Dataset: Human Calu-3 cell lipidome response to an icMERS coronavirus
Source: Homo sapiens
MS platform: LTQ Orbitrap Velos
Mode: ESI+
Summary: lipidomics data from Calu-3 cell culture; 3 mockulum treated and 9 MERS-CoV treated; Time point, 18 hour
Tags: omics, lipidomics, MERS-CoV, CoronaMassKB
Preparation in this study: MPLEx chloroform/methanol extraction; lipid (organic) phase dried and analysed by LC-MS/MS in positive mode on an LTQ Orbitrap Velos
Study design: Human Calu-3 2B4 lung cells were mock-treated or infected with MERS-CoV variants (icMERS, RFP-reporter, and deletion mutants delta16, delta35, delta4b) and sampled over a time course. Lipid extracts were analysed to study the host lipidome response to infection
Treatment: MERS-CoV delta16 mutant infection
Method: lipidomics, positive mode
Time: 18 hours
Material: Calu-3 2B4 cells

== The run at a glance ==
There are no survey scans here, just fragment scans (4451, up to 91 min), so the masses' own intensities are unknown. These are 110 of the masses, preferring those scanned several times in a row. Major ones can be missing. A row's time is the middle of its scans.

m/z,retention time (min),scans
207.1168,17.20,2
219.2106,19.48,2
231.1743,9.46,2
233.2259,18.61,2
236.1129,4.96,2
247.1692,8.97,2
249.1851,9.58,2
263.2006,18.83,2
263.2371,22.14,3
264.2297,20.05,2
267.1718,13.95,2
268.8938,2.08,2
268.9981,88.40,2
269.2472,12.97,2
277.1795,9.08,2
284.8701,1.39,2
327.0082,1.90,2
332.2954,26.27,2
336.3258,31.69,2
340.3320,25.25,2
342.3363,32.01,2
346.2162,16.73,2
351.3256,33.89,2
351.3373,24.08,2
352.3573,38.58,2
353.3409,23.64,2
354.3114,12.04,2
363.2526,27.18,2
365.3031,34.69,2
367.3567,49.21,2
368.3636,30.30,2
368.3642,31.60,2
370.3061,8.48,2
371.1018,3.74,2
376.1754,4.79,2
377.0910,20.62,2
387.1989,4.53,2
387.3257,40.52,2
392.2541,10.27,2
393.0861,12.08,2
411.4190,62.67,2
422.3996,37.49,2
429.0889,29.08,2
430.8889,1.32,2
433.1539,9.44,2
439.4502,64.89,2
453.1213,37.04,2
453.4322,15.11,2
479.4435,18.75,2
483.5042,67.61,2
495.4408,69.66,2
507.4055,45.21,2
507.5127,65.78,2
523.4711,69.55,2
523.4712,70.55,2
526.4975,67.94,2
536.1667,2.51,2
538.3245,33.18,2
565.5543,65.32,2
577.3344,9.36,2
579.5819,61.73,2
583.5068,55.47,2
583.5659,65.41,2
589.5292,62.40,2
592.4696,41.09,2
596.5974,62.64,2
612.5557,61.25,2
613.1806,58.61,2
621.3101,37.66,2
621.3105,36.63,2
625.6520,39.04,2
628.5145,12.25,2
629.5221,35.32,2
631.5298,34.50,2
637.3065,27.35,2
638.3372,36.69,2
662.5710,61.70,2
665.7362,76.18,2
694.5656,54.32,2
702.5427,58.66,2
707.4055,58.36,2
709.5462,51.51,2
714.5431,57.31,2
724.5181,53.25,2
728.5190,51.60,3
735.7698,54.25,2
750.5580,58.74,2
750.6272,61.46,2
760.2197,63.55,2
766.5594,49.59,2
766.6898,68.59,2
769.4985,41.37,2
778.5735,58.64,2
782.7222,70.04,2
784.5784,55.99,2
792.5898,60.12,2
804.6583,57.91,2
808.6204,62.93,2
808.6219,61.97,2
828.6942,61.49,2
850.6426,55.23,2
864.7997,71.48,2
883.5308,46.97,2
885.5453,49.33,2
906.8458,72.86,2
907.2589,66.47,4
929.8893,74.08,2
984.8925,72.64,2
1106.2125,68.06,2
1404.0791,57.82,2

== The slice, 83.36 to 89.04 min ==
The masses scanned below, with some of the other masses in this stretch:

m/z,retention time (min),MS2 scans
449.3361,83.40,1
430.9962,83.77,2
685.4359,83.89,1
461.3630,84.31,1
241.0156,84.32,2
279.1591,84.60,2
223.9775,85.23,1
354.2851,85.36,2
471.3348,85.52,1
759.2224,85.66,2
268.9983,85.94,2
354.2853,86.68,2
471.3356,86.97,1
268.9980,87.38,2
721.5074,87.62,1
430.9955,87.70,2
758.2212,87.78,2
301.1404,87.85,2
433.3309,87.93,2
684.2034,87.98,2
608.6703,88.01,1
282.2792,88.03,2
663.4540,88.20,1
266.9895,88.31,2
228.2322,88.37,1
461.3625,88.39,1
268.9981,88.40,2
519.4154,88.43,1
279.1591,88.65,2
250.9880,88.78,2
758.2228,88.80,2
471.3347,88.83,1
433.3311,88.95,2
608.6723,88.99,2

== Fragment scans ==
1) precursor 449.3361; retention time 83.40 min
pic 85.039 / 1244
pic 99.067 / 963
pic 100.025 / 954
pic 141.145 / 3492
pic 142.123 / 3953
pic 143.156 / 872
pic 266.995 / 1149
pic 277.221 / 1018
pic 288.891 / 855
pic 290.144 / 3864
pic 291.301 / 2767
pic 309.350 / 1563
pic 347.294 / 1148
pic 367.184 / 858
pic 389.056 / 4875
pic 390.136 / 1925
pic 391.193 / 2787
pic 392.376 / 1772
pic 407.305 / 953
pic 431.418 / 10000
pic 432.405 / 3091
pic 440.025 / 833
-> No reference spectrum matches. No formula scored well. Fragments with one fitting formula: 142.123 C8H16NO+, 85.039 C3H5N2O+.

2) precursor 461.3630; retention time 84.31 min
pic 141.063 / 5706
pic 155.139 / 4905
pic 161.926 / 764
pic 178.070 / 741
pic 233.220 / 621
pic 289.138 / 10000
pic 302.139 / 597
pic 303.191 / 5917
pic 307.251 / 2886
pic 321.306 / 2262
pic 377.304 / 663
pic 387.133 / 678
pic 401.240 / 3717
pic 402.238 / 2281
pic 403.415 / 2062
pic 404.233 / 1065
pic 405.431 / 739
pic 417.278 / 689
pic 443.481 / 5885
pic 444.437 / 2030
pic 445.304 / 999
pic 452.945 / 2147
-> Tentative composition C29H49O4+. This scan alone may not settle the call. Some main peaks are unassigned, so the spectrum may be mixed.

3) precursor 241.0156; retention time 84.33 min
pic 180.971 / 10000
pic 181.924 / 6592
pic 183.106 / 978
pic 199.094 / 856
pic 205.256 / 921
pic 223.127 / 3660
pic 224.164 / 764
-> Reads as inorganic or metal-containing ion.

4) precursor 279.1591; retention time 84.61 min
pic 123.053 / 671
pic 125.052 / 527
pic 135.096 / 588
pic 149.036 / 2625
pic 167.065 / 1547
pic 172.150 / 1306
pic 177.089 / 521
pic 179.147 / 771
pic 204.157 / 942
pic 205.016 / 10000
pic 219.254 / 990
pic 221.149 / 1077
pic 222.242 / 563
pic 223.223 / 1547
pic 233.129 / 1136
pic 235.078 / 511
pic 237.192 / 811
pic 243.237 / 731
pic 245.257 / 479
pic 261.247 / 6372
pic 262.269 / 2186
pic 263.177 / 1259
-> Ion formula C16H23O4+; adduct and structure open. This scan alone may not settle the call. Some main peaks are unassigned, so the spectrum may be mixed.

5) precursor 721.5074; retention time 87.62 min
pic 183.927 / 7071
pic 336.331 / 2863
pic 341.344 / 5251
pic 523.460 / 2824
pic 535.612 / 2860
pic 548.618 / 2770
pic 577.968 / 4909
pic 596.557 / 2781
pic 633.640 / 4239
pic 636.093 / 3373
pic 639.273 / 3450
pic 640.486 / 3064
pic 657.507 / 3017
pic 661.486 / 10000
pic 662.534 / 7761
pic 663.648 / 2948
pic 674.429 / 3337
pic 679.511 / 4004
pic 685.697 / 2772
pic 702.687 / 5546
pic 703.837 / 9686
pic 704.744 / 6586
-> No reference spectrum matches. No formula scored well. Neutral losses: C2H4O2 to 661.486.

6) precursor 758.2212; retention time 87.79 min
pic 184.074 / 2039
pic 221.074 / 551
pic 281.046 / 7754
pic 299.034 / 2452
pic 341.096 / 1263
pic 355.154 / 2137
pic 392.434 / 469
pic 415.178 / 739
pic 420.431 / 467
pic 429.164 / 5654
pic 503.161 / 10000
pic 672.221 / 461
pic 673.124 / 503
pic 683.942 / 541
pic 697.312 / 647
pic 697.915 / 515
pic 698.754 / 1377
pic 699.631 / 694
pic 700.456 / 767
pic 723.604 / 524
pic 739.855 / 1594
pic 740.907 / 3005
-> Reads as siloxane background ion. This scan alone may not settle the call.

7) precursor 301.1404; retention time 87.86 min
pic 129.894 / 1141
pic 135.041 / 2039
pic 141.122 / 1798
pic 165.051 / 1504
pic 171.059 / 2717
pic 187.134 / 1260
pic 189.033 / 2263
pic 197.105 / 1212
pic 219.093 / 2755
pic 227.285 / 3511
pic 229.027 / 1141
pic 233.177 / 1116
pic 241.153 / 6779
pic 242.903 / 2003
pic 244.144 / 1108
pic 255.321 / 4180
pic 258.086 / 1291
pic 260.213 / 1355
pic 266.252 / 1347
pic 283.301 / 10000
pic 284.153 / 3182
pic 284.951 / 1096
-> Tentative composition C16H22NaO4+. Another ion of the same compound would help confirm this.

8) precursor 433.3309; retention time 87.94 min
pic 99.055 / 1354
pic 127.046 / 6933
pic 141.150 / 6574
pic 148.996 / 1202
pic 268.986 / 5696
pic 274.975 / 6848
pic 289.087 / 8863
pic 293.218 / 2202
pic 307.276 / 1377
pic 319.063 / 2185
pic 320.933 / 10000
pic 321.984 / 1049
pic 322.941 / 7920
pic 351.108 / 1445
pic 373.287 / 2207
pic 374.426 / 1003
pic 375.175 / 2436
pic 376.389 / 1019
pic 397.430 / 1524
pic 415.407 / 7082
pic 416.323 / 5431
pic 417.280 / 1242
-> Tentative composition C27H45O4+. This scan alone may not settle the call. Some main peaks are unassigned, so the spectrum may be mixed.

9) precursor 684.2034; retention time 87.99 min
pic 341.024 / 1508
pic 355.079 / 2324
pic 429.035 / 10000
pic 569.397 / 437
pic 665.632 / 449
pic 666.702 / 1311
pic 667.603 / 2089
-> Reads as siloxane background ion. This scan alone may not settle the call.

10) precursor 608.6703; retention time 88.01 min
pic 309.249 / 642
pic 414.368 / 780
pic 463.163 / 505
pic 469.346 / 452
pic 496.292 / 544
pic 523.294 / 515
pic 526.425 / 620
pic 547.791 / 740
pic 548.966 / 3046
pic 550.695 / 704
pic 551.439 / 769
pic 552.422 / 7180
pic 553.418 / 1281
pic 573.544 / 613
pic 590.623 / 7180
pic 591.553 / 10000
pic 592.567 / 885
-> Tentative composition C41H86NO+. This scan alone may not settle the call.

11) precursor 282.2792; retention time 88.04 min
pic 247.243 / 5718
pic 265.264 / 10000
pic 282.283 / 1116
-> Tentative composition C18H36NO+. Some main peaks are unassigned, so the spectrum may be mixed.

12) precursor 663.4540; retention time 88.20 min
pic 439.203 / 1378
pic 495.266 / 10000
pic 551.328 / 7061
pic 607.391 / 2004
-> Tentatively Tris(2,4-di-tert-butylphenyl)phosphate, CC(C)(C)c1ccc(OP(=O)(Oc2ccc(C(C)(C)C)cc2C(C)(C)C)Oc2ccc(C(C)(C)C)cc2C(C)(C)C)c(C(C)(C)C)c1 (C42H63O4P, [M+H]+). Likely class: Organic phosphoric acids and derivatives.
Peak formulas, by exact mass:
  439.203 = C26H32O4P+
  495.266 = C30H40O4P+
  551.328 = C34H48O4P+
  607.391 = C38H56O4P+ loss of C4H8
Candidates for C42H63O4P [M+H]+, with the chance of each:
  Tris(2,4-di-tert-butylphenyl)phosphate, CC(C)(C)c1ccc(OP(=O)(Oc2ccc(C(C)(C)C)cc2C(C)(C)C)Oc2ccc(C(C)(C)C)cc2C(C)(C)C)c(C(C)(C)C)c1: 54%
  tris(3,5-ditert-butylphenyl) phosphate, CC(C)(C)c1cc(OP(=O)(Oc2cc(C(C)(C)C)cc(C(C)(C)C)c2)Oc2cc(C(C)(C)C)cc(C(C)(C)C)c2)cc(C(C)(C)C)c1: 4%
  none of these: 42%

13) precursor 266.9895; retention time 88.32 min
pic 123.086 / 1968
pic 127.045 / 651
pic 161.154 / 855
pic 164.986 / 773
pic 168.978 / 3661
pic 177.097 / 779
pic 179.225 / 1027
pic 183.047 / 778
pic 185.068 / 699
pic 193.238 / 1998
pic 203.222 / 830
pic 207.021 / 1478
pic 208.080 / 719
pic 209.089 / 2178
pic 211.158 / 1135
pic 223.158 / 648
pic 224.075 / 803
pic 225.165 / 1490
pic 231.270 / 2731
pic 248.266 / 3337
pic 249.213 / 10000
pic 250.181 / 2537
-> Reads as inorganic or metal-containing ion. This scan alone may not settle the call.

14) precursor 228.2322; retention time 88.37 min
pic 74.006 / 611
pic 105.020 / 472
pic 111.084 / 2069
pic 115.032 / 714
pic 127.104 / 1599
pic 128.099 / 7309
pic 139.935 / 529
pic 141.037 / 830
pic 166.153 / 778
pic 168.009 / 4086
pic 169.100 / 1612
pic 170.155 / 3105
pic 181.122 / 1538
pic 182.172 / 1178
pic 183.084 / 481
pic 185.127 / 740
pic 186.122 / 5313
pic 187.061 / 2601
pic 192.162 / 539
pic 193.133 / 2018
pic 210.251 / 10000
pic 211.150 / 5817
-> Tentative composition C14H30NO+. Some main peaks are unassigned, so the spectrum may be mixed.

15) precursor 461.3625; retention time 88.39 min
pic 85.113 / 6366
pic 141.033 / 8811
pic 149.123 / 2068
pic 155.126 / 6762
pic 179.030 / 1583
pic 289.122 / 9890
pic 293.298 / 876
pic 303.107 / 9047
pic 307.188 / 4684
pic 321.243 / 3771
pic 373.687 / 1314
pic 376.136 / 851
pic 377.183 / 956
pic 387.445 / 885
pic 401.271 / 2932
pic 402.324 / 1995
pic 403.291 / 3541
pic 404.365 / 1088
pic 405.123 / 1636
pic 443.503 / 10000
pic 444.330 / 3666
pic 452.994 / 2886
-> Tentative composition C29H49O4+. This scan alone may not settle the call. Some main peaks are unassigned, so the spectrum may be mixed.

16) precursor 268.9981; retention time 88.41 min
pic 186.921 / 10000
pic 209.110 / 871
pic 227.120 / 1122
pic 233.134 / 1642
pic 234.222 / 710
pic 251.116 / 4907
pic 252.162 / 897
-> Probably not a sample metabolite as such: salt cluster ion, C6H9O6Na4+. This scan alone may not settle the call.

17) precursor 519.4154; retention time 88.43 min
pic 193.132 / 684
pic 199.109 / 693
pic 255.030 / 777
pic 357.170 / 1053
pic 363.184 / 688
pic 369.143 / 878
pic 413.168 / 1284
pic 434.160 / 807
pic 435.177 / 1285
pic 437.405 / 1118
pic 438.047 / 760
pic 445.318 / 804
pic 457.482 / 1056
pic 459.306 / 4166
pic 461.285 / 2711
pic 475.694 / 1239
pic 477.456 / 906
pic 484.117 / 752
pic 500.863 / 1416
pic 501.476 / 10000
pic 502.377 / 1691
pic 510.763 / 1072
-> Tentative composition C31H55N2O4+. This scan alone may not settle the call.

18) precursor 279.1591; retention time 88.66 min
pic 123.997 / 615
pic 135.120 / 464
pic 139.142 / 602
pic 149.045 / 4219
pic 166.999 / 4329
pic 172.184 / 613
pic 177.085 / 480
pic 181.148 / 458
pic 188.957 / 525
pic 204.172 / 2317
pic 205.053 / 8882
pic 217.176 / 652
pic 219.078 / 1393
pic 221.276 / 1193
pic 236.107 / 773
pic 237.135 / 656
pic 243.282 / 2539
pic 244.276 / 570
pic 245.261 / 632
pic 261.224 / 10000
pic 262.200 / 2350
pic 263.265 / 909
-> Ion formula C16H23O4+; adduct and structure open. This scan alone may not settle the call. Some main peaks are unassigned, so the spectrum may be mixed.

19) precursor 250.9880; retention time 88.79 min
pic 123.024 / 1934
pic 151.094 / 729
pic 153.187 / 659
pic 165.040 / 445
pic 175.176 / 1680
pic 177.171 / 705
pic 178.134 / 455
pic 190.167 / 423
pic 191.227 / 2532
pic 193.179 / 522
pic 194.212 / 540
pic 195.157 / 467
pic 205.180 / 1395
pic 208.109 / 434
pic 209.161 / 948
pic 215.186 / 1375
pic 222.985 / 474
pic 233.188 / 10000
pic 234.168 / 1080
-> Reads as inorganic or metal-containing ion. This scan alone may not settle the call.

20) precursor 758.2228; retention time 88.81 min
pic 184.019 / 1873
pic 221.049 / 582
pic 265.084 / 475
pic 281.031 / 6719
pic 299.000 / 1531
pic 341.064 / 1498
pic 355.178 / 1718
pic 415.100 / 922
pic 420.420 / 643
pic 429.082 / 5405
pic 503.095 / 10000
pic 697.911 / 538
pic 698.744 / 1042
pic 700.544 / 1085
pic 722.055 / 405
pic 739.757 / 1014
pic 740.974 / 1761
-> Reads as siloxane background ion. This scan alone may not settle the call.

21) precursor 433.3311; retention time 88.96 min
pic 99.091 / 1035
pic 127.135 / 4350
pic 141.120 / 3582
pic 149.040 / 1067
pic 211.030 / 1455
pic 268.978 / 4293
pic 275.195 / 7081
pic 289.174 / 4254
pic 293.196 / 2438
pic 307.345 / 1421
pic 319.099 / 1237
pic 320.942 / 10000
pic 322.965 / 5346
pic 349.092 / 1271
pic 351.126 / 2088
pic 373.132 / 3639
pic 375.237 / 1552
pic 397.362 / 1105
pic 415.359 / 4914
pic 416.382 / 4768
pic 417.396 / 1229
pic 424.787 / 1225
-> Tentative composition C27H45O4+. Some main peaks are unassigned, so the spectrum may be mixed.

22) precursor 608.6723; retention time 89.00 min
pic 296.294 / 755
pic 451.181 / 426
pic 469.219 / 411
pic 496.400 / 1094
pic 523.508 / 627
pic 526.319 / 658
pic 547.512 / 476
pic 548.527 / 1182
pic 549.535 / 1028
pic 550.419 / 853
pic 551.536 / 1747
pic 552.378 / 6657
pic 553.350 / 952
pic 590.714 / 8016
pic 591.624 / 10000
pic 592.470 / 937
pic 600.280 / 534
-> Tentative composition C41H86NO+. This scan alone may not settle the call.

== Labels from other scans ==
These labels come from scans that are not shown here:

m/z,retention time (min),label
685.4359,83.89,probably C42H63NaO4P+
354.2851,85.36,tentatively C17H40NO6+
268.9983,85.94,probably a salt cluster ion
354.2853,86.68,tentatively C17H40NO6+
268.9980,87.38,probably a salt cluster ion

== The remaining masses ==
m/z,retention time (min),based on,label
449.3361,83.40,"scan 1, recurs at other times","unknown (perhaps background, or a peak's tail)"
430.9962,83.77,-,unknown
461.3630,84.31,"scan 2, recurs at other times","tentatively C29H49O4+ (the spectrum may be mixed) (perhaps background, or a peak's tail)"
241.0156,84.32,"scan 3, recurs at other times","probably an inorganic or metal-containing ion (perhaps background, or a peak's tail)"
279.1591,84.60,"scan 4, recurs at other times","probably C16H23O4+ (the spectrum may be mixed) (perhaps background, or a peak's tail)"
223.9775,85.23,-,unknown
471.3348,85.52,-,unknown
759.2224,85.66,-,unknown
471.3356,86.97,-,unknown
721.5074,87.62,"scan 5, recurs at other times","unknown (perhaps background, or a peak's tail)"
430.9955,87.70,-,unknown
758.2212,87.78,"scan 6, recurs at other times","probably a siloxane background ion (perhaps background, or a peak's tail)"
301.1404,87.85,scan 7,tentatively C16H22NaO4+
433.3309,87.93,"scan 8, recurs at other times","tentatively C27H45O4+ (the spectrum may be mixed) (perhaps background, or a peak's tail)"
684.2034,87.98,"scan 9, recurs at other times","probably a siloxane background ion (perhaps background, or a peak's tail)"
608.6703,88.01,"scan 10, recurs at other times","tentatively C41H86NO+ (perhaps background, or a peak's tail)"
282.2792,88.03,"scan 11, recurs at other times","tentatively C18H36NO+ (the spectrum may be mixed) (perhaps background, or a peak's tail)"
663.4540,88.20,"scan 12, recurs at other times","tentatively Tris(2,4-di-tert-butylphenyl)phosphate, C42H63O4P [M+H]+, usually a lab contaminant (perhaps background, or a peak's tail)"
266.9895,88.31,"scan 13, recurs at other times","probably an inorganic or metal-containing ion (perhaps background, or a peak's tail)"
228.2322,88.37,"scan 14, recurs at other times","tentatively C14H30NO+ (the spectrum may be mixed) (perhaps background, or a peak's tail)"
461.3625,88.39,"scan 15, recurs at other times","tentatively C29H49O4+ (the spectrum may be mixed) (perhaps background, or a peak's tail)"
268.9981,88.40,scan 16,probably a salt cluster ion
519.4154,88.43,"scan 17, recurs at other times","tentatively C31H55N2O4+ (perhaps background, or a peak's tail)"
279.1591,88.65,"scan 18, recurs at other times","probably C16H23O4+ (the spectrum may be mixed) (perhaps background, or a peak's tail)"
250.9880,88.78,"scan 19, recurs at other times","probably an inorganic or metal-containing ion (perhaps background, or a peak's tail)"
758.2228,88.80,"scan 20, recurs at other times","probably a siloxane background ion (perhaps background, or a peak's tail)"
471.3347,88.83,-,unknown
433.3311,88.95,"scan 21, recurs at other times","tentatively C27H45O4+ (the spectrum may be mixed) (perhaps background, or a peak's tail)"
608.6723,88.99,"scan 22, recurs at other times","tentatively C41H86NO+ (perhaps background, or a peak's tail)"